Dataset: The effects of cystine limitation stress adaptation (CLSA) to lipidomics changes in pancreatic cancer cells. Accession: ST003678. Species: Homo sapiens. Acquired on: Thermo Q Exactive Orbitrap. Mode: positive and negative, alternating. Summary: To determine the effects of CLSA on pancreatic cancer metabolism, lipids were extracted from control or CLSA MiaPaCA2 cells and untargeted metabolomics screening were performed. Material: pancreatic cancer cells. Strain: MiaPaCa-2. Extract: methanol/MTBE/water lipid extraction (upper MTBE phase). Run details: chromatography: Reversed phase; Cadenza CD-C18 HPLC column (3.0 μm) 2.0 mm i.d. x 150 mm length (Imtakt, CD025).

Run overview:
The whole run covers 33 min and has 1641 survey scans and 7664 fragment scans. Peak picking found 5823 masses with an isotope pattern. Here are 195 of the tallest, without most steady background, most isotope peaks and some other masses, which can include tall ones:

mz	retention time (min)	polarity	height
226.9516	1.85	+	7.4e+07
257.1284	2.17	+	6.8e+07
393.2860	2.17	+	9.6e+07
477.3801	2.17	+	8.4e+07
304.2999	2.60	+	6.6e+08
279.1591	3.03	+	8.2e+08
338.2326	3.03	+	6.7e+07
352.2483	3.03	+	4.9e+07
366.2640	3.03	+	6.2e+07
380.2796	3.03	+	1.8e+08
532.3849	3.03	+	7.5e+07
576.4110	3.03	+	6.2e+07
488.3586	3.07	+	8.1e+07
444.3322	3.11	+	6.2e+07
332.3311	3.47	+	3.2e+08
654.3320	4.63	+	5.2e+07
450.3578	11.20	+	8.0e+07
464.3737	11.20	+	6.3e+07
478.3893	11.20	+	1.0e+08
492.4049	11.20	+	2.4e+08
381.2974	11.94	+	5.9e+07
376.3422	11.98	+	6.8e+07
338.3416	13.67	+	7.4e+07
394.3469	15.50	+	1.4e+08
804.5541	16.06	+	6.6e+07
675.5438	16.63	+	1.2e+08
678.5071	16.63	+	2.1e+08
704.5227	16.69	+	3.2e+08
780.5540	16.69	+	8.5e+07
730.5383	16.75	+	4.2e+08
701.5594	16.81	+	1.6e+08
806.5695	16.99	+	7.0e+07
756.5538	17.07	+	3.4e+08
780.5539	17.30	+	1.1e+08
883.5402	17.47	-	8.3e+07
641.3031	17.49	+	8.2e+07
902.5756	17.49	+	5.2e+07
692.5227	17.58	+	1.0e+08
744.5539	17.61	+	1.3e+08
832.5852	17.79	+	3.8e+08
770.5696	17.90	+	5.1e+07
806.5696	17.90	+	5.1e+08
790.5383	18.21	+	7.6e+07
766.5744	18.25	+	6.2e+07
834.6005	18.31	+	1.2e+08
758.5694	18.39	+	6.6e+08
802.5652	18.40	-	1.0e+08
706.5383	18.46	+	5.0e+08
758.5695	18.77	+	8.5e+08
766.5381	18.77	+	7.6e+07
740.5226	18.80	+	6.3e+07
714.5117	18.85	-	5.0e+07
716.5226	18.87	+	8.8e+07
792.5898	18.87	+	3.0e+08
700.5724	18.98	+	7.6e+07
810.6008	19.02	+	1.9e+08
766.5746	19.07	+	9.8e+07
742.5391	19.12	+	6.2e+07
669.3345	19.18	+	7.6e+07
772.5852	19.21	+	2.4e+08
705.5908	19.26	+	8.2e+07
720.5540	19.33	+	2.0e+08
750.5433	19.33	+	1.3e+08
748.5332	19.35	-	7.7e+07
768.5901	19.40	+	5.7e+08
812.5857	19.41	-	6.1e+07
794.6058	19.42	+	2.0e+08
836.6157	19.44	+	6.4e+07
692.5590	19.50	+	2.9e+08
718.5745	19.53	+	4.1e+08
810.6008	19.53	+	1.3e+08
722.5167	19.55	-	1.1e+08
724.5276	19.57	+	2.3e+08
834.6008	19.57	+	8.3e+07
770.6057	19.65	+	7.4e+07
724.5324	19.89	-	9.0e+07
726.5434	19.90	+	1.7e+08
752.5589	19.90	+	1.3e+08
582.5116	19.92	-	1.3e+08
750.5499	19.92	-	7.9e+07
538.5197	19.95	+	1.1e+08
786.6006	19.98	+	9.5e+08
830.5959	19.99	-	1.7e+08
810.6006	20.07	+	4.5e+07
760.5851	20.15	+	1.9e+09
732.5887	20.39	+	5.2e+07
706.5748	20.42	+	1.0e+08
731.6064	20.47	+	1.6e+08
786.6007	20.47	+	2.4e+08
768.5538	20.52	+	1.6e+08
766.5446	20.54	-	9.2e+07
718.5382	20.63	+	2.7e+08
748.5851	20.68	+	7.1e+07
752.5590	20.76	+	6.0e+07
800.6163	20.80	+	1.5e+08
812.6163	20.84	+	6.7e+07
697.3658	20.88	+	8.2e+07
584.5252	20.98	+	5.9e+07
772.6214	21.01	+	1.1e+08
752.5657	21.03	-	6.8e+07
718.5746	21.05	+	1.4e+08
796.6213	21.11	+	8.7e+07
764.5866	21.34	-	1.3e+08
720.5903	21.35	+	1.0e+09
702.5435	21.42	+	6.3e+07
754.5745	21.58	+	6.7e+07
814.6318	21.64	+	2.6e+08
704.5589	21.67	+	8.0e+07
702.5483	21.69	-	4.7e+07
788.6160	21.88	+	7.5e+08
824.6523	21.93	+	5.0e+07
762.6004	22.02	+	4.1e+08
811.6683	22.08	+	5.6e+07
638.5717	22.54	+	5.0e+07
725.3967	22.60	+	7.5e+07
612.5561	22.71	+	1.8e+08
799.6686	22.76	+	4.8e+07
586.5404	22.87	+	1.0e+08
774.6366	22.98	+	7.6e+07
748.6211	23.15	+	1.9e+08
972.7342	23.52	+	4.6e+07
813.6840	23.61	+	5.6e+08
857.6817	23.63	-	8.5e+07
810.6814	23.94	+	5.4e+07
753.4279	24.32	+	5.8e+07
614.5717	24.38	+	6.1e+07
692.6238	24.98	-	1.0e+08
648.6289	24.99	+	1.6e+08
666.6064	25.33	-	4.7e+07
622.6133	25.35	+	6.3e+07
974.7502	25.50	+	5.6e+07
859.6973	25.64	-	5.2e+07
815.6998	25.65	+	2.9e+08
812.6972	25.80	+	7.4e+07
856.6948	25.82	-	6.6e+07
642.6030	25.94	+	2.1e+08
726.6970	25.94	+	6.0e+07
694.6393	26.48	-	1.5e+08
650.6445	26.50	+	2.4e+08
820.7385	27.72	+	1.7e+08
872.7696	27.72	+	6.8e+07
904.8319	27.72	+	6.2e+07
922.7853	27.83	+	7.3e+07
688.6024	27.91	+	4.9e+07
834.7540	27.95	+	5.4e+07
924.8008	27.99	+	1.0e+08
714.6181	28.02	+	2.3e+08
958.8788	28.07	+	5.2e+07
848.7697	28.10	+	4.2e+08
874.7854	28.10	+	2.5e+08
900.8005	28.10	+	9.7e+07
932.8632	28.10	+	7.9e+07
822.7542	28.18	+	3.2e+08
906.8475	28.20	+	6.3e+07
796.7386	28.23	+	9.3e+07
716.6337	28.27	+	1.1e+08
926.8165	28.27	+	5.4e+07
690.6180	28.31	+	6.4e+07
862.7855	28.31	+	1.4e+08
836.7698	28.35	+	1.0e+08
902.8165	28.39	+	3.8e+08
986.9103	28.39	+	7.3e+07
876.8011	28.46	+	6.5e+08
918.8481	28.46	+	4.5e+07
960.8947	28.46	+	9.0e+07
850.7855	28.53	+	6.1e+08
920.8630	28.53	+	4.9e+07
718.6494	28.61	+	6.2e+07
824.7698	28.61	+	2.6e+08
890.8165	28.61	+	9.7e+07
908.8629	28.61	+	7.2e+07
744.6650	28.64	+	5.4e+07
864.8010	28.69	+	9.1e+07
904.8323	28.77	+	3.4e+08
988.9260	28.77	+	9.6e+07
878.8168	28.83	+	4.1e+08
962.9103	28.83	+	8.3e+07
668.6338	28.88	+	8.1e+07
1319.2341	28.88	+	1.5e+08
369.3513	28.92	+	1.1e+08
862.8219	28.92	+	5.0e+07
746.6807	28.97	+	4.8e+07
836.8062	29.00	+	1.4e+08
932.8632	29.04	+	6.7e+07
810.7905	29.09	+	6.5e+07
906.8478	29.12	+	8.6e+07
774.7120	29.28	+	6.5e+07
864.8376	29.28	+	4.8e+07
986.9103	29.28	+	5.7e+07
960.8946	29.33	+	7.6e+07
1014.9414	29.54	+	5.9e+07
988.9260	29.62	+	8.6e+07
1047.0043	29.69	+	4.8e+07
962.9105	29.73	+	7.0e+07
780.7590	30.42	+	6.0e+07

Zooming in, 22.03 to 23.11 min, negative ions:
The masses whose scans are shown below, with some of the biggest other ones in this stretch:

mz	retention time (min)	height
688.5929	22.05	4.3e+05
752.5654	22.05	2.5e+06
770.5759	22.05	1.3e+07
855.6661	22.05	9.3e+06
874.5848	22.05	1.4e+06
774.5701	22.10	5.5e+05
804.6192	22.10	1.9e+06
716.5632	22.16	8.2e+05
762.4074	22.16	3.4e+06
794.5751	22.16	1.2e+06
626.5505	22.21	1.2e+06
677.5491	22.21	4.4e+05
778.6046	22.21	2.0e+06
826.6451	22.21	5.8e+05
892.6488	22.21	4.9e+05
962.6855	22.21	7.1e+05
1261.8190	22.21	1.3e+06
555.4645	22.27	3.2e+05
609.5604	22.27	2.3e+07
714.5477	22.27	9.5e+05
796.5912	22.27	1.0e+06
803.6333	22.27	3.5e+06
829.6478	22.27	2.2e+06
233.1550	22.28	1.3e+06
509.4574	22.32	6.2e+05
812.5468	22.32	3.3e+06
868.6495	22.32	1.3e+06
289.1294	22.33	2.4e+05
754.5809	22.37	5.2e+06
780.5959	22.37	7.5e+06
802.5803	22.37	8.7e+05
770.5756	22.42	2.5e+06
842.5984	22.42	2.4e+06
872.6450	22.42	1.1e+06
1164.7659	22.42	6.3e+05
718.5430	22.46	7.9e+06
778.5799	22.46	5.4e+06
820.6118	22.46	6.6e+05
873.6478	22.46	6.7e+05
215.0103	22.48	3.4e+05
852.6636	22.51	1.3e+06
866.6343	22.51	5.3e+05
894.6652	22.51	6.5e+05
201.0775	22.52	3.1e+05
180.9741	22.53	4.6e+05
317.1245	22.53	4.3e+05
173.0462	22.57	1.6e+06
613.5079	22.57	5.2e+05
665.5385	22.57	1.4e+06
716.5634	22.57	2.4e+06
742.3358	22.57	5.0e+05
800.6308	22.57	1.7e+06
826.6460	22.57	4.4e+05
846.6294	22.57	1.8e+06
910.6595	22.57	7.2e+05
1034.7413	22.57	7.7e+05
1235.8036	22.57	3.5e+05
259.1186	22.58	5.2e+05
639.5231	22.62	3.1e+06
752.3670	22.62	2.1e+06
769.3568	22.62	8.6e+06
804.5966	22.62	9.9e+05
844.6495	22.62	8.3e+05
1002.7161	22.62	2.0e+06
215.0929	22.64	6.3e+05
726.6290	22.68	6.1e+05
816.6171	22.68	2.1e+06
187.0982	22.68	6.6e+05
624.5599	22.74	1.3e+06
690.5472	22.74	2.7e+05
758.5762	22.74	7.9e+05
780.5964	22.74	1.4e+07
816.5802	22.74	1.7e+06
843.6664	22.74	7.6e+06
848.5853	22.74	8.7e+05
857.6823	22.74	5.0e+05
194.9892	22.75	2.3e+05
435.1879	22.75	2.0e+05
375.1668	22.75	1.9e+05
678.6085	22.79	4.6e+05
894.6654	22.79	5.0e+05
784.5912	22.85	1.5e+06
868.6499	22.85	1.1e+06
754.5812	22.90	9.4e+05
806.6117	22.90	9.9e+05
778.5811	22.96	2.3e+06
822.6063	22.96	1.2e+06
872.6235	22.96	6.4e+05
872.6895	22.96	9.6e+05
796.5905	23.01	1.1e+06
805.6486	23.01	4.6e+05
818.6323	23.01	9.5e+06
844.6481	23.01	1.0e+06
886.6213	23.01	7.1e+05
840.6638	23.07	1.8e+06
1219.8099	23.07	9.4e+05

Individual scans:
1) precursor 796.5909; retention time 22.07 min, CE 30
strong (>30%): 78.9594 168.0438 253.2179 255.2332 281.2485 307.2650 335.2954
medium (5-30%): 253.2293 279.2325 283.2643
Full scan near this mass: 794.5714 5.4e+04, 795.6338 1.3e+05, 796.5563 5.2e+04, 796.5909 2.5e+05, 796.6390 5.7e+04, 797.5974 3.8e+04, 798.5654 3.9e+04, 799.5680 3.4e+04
C45H83NO8P-; most likely C45H84NO8P as [M-H]-. No structure assigned. Likely class: Glycerophospholipids. A better scan would help confirm this.
Fragment ions:
  78.9594 = O3P-
  168.0438 = C4H11NO4P-
  253.2179 = C16H29O2-
  255.2332 = C16H31O2-
  279.2325 = C18H31O2-
  281.2485 = C18H33O2-
  283.2643 = C18H35O2-
  307.2650 = C20H35O2-
  335.2954 = C22H39O2-

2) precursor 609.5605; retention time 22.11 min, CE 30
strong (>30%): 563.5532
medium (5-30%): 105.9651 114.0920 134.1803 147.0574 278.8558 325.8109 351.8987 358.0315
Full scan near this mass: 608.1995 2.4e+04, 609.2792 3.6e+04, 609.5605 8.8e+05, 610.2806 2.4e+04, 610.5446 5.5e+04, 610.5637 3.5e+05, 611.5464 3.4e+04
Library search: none. Ranked ion formulas (unconfirmed): C37H73N2O4- 0.29.

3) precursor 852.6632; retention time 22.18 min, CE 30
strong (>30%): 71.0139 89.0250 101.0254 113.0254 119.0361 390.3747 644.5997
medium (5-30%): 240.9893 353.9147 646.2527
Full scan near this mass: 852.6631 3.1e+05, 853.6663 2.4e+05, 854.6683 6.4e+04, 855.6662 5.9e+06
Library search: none. No confident formula. Fragments with one fitting formula: 89.0250 C3H5O3-, 71.0139 C3H3O2-. Often a marker: 89.0250 (lactate); isomers are possible.

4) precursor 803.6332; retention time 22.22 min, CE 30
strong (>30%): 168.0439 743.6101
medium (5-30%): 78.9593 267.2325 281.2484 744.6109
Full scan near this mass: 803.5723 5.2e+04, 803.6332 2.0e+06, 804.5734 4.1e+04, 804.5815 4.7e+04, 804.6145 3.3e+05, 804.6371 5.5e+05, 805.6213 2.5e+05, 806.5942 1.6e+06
Fragments are those of a sphingomyelin. Mass fits SM 38:1;O2, C43H87N2O6P, as [M+HCOO]-. Sum composition; the individual chains are not resolved.
Fragment ions:
  78.9593 = O3P-
  168.0439 = C4H11NO4P-
  267.2325 = C17H31O2-
  281.2484 = C18H33O2-
  743.6101 = C42H84N2O6P- loss of C2H4O2

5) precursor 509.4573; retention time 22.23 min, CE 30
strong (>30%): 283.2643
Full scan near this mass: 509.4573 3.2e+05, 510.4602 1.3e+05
C32H61O4-; most likely C32H62O4 as [M-H]-. No structure assigned. Likely class: Fatty Acyls.
Fragment ions:
  283.2643 = C18H35O2-
Possible structures for C32H62O4 [M-H]- (probability):
  0.17 3-octadecanoyloxytetradecanoic acid, CCCCCCCCCCCCCCCCCC(=O)OC(CCCCCCCCCCC)CC(=O)O
  0.13 9-octadecanoyloxytetradecanoic acid, CCCCCCCCCCCCCCCCCC(=O)OC(CCCCC)CCCCCCCC(=O)O
  0.11 8-octadecanoyloxytetradecanoic acid, CCCCCCCCCCCCCCCCCC(=O)OC(CCCCCC)CCCCCCC(=O)O
  0.10 7-octadecanoyloxytetradecanoic acid, CCCCCCCCCCCCCCCCCC(=O)OC(CCCCCCC)CCCCCC(=O)O
  0.05 10-octadecanoyloxytetradecanoic acid, CCCCCCCCCCCCCCCCCC(=O)OC(CCCC)CCCCCCCCC(=O)O
  0.44 other

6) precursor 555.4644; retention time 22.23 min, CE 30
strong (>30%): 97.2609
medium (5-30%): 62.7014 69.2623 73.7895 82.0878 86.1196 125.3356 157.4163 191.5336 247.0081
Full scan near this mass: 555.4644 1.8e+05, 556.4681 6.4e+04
Elutes with scan 5, and the two masses fit one molecule, C32H62O4, as [M-H]- there and [M+HCOO]- here. That would make the ion C33H63O6-.

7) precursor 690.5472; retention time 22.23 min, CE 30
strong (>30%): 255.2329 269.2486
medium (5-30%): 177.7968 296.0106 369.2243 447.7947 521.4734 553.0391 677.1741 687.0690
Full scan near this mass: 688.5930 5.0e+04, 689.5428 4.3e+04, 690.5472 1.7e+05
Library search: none. Ranked ion formulas (unconfirmed): C45H72NO4- 0.47; C38H77NO7P- 0.09.

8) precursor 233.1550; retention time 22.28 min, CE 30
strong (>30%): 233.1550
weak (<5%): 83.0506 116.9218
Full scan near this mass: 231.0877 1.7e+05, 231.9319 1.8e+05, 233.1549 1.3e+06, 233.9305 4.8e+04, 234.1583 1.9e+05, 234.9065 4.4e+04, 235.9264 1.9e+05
Tentative composition C15H21O2-. A better scan would help confirm this.
Fragment ions:
  83.0506 = C5H7O- loss of C10H14O
  233.1550 = C15H21O2- precursor

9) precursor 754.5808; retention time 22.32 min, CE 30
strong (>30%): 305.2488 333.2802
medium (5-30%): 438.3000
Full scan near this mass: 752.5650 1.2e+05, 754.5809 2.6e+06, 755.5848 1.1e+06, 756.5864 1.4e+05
Tentatively the lipid PE O-38:3 (C43H82NO7P, [M-H]-).
Fragment ions:
  305.2488 = C20H33O2-
  333.2802 = C22H37O2-
  438.3000 = C21H45NO6P-

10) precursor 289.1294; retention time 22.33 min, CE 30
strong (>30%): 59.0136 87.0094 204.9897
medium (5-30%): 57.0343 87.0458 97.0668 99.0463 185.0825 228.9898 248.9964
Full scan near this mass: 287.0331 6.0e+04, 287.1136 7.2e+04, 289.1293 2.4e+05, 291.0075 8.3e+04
Tentative composition C13H21O7-.
Fragment ions:
  57.0343 = C3H5O-
  59.0136 = C2H3O2-
  87.0094 = C3H3O3-
  87.0458 = C4H7O2-
  97.0668 = C6H9O- loss of C7H12O6
  185.0825 = C9H13O4- loss of C4H8O3

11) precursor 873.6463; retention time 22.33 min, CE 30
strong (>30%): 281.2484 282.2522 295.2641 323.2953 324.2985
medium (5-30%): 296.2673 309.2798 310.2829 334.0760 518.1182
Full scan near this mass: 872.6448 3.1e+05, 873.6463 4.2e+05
Tentative composition C48H91NO10P-.

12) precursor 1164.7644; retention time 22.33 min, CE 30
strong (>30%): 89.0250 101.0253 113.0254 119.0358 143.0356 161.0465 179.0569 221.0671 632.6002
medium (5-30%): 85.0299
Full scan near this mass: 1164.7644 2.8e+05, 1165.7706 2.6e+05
C60H110NO20-; most likely C59H109NO18 as [M+HCOO]-. No structure assigned. Likely class: Sphingolipids.
Fragment ions:
  85.0299 = C4H5O2-
  89.0250 = C3H5O3-
  101.0253 = C4H5O3-
  113.0254 = C5H5O3-
  119.0358 = C4H7O4-
  143.0356 = C6H7O4-
  161.0465 = C6H9O5-
  179.0569 = C6H11O6-
  221.0671 = C8H13O7-
Possible structures for C59H109NO18 [M+HCOO]- (probability):
  0.10 CCCCCCCCC=CCCCCCCCC(=O)NC(COC1OC(CO)C(OC2OC(CO)C(OC3OC(CO)C(O)C(O)C3O)C(O)C2O)C(O)C1O)C(O)C=CCCCCCCCCCCCCCCCCCC
  0.05 CCCCCCCCCC=CCCCCCCCC(=O)NC(COC1OC(CO)C(OC2OC(CO)C(OC3OC(CO)C(O)C(O)C3O)C(O)C2O)C(O)C1O)C(O)C=CCCCCCCCCCCCCCCCCC
  0.04 CCCCCCCCC=CCCCCCCCCCC(=O)NC(COC1OC(CO)C(OC2OC(CO)C(OC3OC(CO)C(O)C(O)C3O)C(O)C2O)C(O)C1O)C(O)C=CCCCCCCCCCCCCCCCC
  0.04 CCCCCCCCCC=CCCCCCCCCCC(=O)NC(COC1OC(CO)C(OC2OC(CO)C(OC3OC(CO)C(O)C(O)C3O)C(O)C2O)C(O)C1O)C(O)C=CCCCCCCCCCCCCCCC
  0.04 CCCCCC=CCCCCCCCC(=O)NC(COC1OC(CO)C(OC2OC(CO)C(OC3OC(CO)C(O)C(O)C3O)C(O)C2O)C(O)C1O)C(O)C=CCCCCCCCCCCCCCCCCCCCCC
  0.73 other

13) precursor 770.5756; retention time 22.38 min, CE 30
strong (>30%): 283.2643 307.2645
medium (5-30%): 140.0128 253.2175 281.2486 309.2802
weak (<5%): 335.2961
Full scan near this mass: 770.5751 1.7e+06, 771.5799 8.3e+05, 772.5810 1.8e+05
C43H81NO8P-; most likely C43H82NO8P as [M-H]-. No structure assigned. Likely class: Glycerophospholipids.
Fragment ions:
  140.0128 = C2H7NO4P-
  253.2175 = C16H29O2-
  281.2486 = C18H33O2-
  283.2643 = C18H35O2-
  307.2645 = C20H35O2-
  309.2802 = C20H37O2-
  335.2961 = C22H39O2-

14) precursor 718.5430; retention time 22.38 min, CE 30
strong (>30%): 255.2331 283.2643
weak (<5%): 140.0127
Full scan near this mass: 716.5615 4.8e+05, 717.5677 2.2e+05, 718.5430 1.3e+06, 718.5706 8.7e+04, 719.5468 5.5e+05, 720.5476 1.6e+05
phosphatidylethanolamine; PE 16:0_18:0; C39H78NO8P; [M-H]-.
Fragment ions:
  140.0127 = C2H7NO4P-
  255.2331 = C16H31O2-
  283.2643 = C18H35O2-

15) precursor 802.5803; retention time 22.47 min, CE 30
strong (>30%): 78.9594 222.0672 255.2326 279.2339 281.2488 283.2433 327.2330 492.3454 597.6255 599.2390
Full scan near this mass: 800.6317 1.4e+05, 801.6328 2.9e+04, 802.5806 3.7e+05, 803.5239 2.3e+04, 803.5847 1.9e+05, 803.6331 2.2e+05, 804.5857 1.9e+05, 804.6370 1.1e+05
C47H81NO7P-; most likely C47H82NO7P as [M-H]-. No structure assigned. A better scan would help confirm this.
Fragment ions:
  78.9594 = O3P-
  255.2326 = C16H31O2-
  279.2339 = C18H31O2-
  281.2488 = C18H33O2-
  283.2433 = C21H31-
  327.2330 = C22H31O2-
  492.3454 = C25H51NO6P-

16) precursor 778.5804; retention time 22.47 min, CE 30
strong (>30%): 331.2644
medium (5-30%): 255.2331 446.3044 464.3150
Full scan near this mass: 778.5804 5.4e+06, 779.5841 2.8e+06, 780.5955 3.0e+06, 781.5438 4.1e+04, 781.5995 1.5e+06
Lipid PE O-40:5 (C45H82NO7P, [M-H]-); chains and positions are not fixed.
Fragment ions:
  255.2331 = C16H31O2-
  331.2644 = C22H35O2-
  446.3044 = C23H45NO5P-
  464.3150 = C23H47NO6P-

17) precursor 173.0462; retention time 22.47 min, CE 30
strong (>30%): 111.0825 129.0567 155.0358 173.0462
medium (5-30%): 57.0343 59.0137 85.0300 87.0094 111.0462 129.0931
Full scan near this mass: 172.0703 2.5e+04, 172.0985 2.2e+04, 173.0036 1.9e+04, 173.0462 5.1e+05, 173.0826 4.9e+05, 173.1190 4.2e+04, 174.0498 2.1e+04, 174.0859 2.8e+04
The ion is C7H9O5-. The spectrum may be mixed.
Fragment ions:
  57.0343 = C3H5O- loss of C4H4O4
  59.0137 = C2H3O2- loss of C5H6O3
  85.0300 = C4H5O2- loss of C3H4O3
  87.0094 = C3H3O3- loss of C4H6O2
  111.0462 = C6H7O2- loss of CH2O3
  129.0567 = C6H9O3- loss of CO2
  155.0358 = C7H7O4- loss of H2O
  173.0462 = C7H9O5- precursor

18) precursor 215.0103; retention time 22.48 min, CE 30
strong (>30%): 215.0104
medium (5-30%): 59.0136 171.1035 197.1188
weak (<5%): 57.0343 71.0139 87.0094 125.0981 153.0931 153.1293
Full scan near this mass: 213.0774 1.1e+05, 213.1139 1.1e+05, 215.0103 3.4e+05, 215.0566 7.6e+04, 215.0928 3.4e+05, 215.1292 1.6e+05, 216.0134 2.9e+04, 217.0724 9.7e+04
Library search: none. No confident formula. Fragments with one fitting formula: 87.0094 C3H3O3-, 71.0139 C3H3O2-, 59.0136 C2H3O2-, 57.0343 C3H5O-. The spectrum may be mixed.

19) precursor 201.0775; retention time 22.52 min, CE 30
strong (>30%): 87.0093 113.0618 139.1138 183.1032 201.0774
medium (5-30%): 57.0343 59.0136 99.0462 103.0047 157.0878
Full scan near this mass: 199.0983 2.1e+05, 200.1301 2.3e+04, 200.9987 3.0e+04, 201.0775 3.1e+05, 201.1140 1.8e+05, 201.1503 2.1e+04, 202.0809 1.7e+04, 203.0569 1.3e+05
Tentative composition C9H13O5-.
Fragment ions:
  57.0343 = C3H5O- loss of C6H8O4
  59.0136 = C2H3O2- loss of C7H10O3
  87.0093 = C3H3O3- loss of C6H10O2
  99.0462 = C5H7O2- loss of C4H6O3
  103.0047 = C3H3O4- loss of C6H10O
  113.0618 = C6H9O2- loss of C3H4O3
  157.0878 = C8H13O3- loss of CO2
  201.0774 = C9H13O5- precursor

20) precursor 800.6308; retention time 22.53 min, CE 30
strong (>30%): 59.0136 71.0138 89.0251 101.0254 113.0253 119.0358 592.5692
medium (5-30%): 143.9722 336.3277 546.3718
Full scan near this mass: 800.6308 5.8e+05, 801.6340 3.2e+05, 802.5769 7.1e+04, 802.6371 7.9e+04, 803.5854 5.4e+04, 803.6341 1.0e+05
Tentative composition C45H86NO10-.
Fragment ions:
  59.0136 = C2H3O2-
  71.0138 = C3H3O2-
  89.0251 = C3H5O3-
  101.0254 = C4H5O3-
  113.0253 = C5H5O3-
  119.0358 = C4H7O4-
  336.3277 = C22H42NO-
  592.5692 = C38H74NO3-

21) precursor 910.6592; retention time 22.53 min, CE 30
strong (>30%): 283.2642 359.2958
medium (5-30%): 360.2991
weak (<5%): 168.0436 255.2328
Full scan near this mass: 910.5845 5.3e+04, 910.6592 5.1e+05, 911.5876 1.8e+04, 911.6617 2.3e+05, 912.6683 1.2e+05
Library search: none. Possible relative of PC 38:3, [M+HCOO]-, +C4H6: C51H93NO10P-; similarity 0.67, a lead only. No confident formula.

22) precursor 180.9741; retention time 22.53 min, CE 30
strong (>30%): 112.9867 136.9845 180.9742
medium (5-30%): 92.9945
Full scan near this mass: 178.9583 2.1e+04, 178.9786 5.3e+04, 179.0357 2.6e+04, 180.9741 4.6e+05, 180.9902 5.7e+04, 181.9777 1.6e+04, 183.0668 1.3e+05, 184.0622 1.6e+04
Reads as inorganic or metal-containing ion.

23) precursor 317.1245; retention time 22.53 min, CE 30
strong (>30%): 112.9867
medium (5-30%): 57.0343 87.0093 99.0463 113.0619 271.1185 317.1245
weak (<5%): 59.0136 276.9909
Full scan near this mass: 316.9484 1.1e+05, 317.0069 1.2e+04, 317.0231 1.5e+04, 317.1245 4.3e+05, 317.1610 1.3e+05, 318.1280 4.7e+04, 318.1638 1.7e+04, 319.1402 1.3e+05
The ion is C14H21O8-. A better scan would help confirm this.

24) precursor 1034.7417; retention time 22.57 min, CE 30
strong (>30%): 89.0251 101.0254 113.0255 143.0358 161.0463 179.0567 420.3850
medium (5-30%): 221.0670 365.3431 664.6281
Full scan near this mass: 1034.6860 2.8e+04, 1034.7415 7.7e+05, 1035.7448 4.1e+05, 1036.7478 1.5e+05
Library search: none. No confident formula. Fragments with one fitting formula: 89.0251 C3H5O3-. Often a marker: 89.0251 (lactate); isomers are possible.

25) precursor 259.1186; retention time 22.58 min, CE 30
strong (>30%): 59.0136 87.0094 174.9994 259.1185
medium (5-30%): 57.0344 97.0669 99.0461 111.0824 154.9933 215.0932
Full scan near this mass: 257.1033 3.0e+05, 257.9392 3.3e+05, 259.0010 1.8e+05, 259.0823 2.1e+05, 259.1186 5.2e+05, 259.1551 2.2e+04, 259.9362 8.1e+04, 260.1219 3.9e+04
Tentative composition C12H19O6-.
Fragment ions:
  57.0344 = C3H5O-
  59.0136 = C2H3O2-
  87.0094 = C3H3O3- loss of C9H16O3
  97.0669 = C6H9O- loss of C6H10O5
  99.0461 = C5H7O2- loss of C7H12O4
  111.0824 = C7H11O- loss of C5H8O5
  215.0932 = C10H15O5- loss of C2H4O
  259.1185 = C12H19O6- precursor

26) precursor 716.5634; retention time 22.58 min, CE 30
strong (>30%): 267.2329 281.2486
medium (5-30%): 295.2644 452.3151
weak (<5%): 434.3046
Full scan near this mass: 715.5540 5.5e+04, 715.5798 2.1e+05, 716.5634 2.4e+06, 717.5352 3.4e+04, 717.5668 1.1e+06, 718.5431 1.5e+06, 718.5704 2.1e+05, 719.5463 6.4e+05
C40H79NO7P-; most likely C40H80NO7P as [M-H]-. No structure assigned. Likely class: Glycerophospholipids.
Fragment ions:
  267.2329 = C17H31O2-
  281.2486 = C18H33O2-
  295.2644 = C19H35O2-
  434.3046 = C22H45NO5P-
  452.3151 = C22H47NO6P-

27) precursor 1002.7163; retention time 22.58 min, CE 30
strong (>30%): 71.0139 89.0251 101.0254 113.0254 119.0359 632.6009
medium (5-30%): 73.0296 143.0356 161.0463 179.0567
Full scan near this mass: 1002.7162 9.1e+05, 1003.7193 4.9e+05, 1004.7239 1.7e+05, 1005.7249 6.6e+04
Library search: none. No confident formula. Fragments with one fitting formula: 89.0251 C3H5O3-, 73.0296 C3H5O2-, 71.0139 C3H3O2-. Often a marker: 89.0251 (lactate); isomers are possible.

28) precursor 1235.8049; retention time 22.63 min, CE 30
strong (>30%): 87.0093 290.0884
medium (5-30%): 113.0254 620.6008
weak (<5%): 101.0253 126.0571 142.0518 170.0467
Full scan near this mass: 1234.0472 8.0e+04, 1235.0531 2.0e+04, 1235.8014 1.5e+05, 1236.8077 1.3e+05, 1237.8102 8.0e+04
C63H115N2O21-; most likely C63H116N2O21 as [M-H]-. No structure assigned.
Fragment ions:
  87.0093 = C3H3O3-
  101.0253 = C4H5O3-
  113.0254 = C5H5O3-
  126.0571 = C6H8NO2-
  142.0518 = C6H8NO3-
  170.0467 = C7H8NO4-
  290.0884 = C11H16NO8-
Possible structures for C63H116N2O21 [M-H]- (probability):
  0.20 GM3 d18:1/22:0, CCCCCCCCCCCCCC=CC(O)C(COC1OC(CO)C(OC2OC(CO)C(O)C(OC3(C(=O)O)CC(O)C(NC(C)=O)C(C(O)C(O)CO)O3)C2O)C(O)C1O)NC(=O)CCCCCCCCCCCCCCCCCCCCC
  0.15 GM3 d20:0/20:1, CCCCCCCCC=CCCCCCCCCCC(=O)NC(COC1OC(CO)C(OC2OC(CO)C(O)C(OC3(C(=O)O)CC(O)C(NC(C)=O)C(C(O)C(O)CO)O3)C2O)C(O)C1O)C(O)CCCCCCCCCCCCCCCCC
  0.04 CCCCCCCCCCCCCCCCCC=CC(O)C(COC1OC(CO)C(OC2OC(CO)C(O)C(OC3(C(=O)O)CC(O)C(NC(C)=O)C(C(O)C(O)CO)O3)C2O)C(O)C1O)NC(=O)CCCCCCCCCCCCCCCCC
  0.04 CCCCCCCCCCCCCCCCCCCC=CC(O)C(COC1OC(CO)C(OC2OC(CO)C(O)C(OC3(C(=O)O)CC(O)C(NC(C)=O)C(C(O)C(O)CO)O3)C2O)C(O)C1O)NC(=O)CCCCCCCCCCCCCCC
  0.03 CCCCCCCCCCCC=CC(O)C(COC1OC(CO)C(OC2OC(CO)C(O)C(OC3(C(=O)O)CC(O)C(NC(C)=O)C(C(O)C(O)CO)O3)C2O)C(O)C1O)NC(=O)CCCCCCCCCCCCCCCCCCCCCCC
  0.54 other

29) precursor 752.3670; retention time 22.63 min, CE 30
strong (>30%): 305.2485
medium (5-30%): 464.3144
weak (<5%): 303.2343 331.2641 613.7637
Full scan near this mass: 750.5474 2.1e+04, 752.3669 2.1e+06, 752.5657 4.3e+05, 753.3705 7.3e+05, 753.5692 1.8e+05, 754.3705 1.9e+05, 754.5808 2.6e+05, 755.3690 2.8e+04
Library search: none. Ranked ion formulas (unconfirmed): C42H58NO7S2- 0.12.

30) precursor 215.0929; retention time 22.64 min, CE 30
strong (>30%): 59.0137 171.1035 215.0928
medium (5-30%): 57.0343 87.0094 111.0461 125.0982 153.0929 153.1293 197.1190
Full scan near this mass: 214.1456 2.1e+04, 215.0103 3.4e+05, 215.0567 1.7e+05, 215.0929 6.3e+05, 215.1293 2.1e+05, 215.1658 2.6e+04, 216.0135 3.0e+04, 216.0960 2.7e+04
Tentative composition C10H15O5-. The spectrum may be mixed.
Fragment ions:
  57.0343 = C3H5O- loss of C7H10O4
  59.0137 = C2H3O2- loss of C8H12O3
  87.0094 = C3H3O3- loss of C7H12O2
  111.0461 = C6H7O2- loss of C4H8O3
  125.0982 = C8H13O- loss of C2H2O4
  153.0929 = C9H13O2- loss of CH2O3
  171.1035 = C9H15O3- loss of CO2
  215.0928 = C10H15O5- precursor

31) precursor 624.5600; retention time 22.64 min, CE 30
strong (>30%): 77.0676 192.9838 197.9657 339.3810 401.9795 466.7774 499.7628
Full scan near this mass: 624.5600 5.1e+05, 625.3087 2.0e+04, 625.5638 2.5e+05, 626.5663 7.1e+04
Reads as inorganic or metal-containing ion.

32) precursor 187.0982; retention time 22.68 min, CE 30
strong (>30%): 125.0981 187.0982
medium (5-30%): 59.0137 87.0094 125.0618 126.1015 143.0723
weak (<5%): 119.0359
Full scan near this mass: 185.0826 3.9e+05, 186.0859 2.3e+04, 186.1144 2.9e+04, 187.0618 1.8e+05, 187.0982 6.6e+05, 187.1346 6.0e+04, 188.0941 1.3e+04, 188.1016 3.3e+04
C9H15O4-; most likely C9H16O4 as [M-H]-. No structure assigned.
Fragment ions:
  59.0137 = C2H3O2- loss of C7H12O2
  87.0094 = C3H3O3- loss of C6H12O
  119.0359 = C4H7O4- loss of C5H8
  125.0618 = C7H9O2- loss of C2H6O2
  125.0981 = C8H13O- loss of CH2O3
  143.0723 = C7H11O3- loss of C2H4O
  187.0982 = C9H15O4- precursor
Possible structures for C9H16O4 [M-H]- (probability):
  0.17 Azelaic acid, O=C(O)CCCCCCCC(=O)O
  0.04 Aspinonene, CC(O)C=CC(O)(CO)C1OC1C
  0.79 other

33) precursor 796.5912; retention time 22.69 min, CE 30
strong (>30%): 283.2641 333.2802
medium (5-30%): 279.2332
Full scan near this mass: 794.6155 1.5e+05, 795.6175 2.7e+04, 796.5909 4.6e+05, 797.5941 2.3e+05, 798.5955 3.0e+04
C45H83NO8P-; most likely C45H84NO8P as [M-H]-. No structure assigned. Likely class: Glycerophospholipids.
Fragment ions:
  279.2332 = C18H31O2-
  283.2641 = C18H35O2-
  333.2802 = C22H37O2-

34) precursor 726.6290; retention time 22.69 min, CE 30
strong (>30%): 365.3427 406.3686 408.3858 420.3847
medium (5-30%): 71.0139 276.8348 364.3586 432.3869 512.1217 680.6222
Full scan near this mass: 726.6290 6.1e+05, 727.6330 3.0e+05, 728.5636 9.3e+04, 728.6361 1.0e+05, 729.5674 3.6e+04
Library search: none. Ranked ion formulas (unconfirmed): C43H84NO7- 0.48. Losses from the precursor: CH2O2 to 680.6222. Fragments with one fitting formula: 71.0139 C3H3O2-.

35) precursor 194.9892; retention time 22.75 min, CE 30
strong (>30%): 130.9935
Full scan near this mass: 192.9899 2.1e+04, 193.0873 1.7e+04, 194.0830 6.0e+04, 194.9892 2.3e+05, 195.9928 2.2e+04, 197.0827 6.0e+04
Tentative composition C4HF6O2-. This ion alone may not settle the call.
Fragment ions:
  130.9935 = C3F5- loss of CHFO2

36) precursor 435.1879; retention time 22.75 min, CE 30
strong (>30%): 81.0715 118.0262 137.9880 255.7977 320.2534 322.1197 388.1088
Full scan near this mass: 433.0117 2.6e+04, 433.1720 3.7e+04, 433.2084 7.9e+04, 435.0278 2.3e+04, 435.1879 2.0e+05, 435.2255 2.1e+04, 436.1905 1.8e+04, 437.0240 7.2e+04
Tentative composition C19H31O11-. This ion alone may not settle the call. Some main peaks are unassigned, so the spectrum may be mixed.

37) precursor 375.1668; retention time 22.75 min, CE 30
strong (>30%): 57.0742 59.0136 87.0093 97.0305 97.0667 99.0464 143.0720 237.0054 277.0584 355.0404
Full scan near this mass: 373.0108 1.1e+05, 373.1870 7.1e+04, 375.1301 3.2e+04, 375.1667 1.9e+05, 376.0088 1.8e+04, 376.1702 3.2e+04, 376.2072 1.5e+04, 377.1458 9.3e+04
Tentative composition C17H27O9-.

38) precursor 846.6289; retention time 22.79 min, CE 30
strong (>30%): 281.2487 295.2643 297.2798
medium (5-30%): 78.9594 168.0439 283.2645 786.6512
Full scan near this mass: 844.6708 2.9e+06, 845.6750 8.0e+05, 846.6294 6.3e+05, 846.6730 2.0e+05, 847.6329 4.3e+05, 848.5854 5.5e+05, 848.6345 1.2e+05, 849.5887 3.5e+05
C46H89NO10P-; most likely C45H88NO8P as [M+HCOO]-. No structure assigned. Likely class: Glycerophospholipids.
Fragment ions:
  78.9594 = O3P-
  168.0439 = C4H11NO4P-
  281.2487 = C18H33O2-
  283.2645 = C18H35O2-
  295.2643 = C19H35O2-
  297.2798 = C19H37O2-

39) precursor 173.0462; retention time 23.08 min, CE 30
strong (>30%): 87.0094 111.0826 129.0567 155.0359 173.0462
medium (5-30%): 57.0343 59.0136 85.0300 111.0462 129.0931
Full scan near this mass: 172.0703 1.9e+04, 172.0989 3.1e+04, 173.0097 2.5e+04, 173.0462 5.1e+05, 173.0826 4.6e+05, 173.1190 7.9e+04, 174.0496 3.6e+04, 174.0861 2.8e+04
The ion is C7H9O5-. The spectrum may be mixed.
Fragment ions:
  57.0343 = C3H5O- loss of C4H4O4
  59.0136 = C2H3O2- loss of C5H6O3
  85.0300 = C4H5O2- loss of C3H4O3
  87.0094 = C3H3O3- loss of C4H6O2
  111.0462 = C6H7O2- loss of CH2O3
  129.0567 = C6H9O3- loss of CO2
  155.0359 = C7H7O4- loss of H2O
  173.0462 = C7H9O5- precursor

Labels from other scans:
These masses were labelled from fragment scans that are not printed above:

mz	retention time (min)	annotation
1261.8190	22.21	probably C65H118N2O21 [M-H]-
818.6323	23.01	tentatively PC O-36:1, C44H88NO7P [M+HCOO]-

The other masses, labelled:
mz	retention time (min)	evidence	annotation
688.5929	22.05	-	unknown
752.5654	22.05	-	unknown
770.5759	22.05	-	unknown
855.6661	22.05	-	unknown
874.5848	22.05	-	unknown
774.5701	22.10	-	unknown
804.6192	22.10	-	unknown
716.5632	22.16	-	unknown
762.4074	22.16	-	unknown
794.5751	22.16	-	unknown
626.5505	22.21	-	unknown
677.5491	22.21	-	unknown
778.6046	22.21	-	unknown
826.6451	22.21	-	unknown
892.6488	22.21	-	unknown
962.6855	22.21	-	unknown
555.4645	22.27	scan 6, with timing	probably [M+HCOO]- of the molecule that gives 509.4574 (C32H62O4)
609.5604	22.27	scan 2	unknown
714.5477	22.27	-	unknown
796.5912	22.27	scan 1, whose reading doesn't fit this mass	unknown
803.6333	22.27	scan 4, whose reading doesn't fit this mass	unknown
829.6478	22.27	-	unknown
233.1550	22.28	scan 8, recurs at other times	tentatively C15H21O2- (perhaps background, or a peak's tail)
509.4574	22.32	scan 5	probably C32H62O4 [M-H]-
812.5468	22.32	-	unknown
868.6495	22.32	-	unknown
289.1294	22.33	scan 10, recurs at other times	tentatively C13H21O7- (perhaps background, or a peak's tail)
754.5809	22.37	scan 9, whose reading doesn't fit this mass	unknown
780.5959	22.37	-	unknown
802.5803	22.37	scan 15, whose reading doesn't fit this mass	unknown
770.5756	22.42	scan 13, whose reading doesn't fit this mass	unknown
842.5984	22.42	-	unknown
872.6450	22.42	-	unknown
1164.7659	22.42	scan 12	probably C59H109NO18 [M+HCOO]-
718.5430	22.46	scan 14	PE 16:0_18:0, C39H78NO8P [M-H]-
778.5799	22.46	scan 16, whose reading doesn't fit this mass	unknown
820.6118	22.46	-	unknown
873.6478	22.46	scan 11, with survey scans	probably an isotope peak of 872.6450
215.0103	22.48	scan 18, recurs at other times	unknown (perhaps background, or a peak's tail)
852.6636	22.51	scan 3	unknown
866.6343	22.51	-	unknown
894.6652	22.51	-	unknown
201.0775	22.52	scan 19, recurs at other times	tentatively C9H13O5- (perhaps background, or a peak's tail)
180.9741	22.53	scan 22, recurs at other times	probably an inorganic or metal-containing ion (perhaps background, or a peak's tail)
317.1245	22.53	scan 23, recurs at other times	probably C14H21O8- (perhaps background, or a peak's tail)
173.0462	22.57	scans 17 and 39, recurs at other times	C7H9O5- (the spectrum may be mixed) (perhaps background, or a peak's tail)
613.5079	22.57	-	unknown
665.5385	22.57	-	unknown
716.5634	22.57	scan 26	probably C40H80NO7P [M-H]-
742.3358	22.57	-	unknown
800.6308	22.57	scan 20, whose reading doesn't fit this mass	unknown
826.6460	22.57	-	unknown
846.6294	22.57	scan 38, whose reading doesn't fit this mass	unknown
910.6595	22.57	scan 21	unknown
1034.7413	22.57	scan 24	unknown
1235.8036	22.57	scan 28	probably C63H116N2O21 [M-H]-
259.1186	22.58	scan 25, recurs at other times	tentatively C12H19O6- (perhaps background, or a peak's tail)
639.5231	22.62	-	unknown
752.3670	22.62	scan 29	unknown
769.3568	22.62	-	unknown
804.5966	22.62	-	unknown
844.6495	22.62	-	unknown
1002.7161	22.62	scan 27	unknown
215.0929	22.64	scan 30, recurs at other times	tentatively C10H15O5- (the spectrum may be mixed) (perhaps background, or a peak's tail)
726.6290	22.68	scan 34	unknown
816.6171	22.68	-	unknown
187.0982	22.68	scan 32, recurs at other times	probably C9H16O4 [M-H]- (perhaps background, or a peak's tail)
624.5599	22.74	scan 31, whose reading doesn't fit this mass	unknown
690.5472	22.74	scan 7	unknown
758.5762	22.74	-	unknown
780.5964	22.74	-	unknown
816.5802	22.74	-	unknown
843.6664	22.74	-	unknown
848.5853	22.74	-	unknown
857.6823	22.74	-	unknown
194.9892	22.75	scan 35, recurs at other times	tentatively C4HF6O2- (perhaps background, or a peak's tail)
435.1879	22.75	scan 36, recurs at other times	tentatively C19H31O11- (the spectrum may be mixed) (perhaps background, or a peak's tail)
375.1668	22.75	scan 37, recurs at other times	tentatively C17H27O9- (perhaps background, or a peak's tail)
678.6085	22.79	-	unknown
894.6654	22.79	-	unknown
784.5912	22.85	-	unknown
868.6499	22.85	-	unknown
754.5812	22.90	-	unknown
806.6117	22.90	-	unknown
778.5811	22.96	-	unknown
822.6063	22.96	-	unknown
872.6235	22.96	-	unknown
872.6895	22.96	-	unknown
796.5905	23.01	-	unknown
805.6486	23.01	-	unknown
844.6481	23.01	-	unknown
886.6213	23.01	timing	probably [M+HCOO+HCOONa]- of the molecule that gives 818.6323 (tentatively PC O-36:1)
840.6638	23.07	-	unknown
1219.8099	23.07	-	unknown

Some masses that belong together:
- At 22.32 min, 2 masses probably come from one molecule, C32H62O4: 509.4574 [M-H]- and 555.4645 [M+HCOO]-.
- At 23.01 min, 2 masses probably come from one molecule, tentatively PC O-36:1 (C44H88NO7P): 818.6323 [M+HCOO]- and 886.6213 [M+HCOO+HCOONa]-.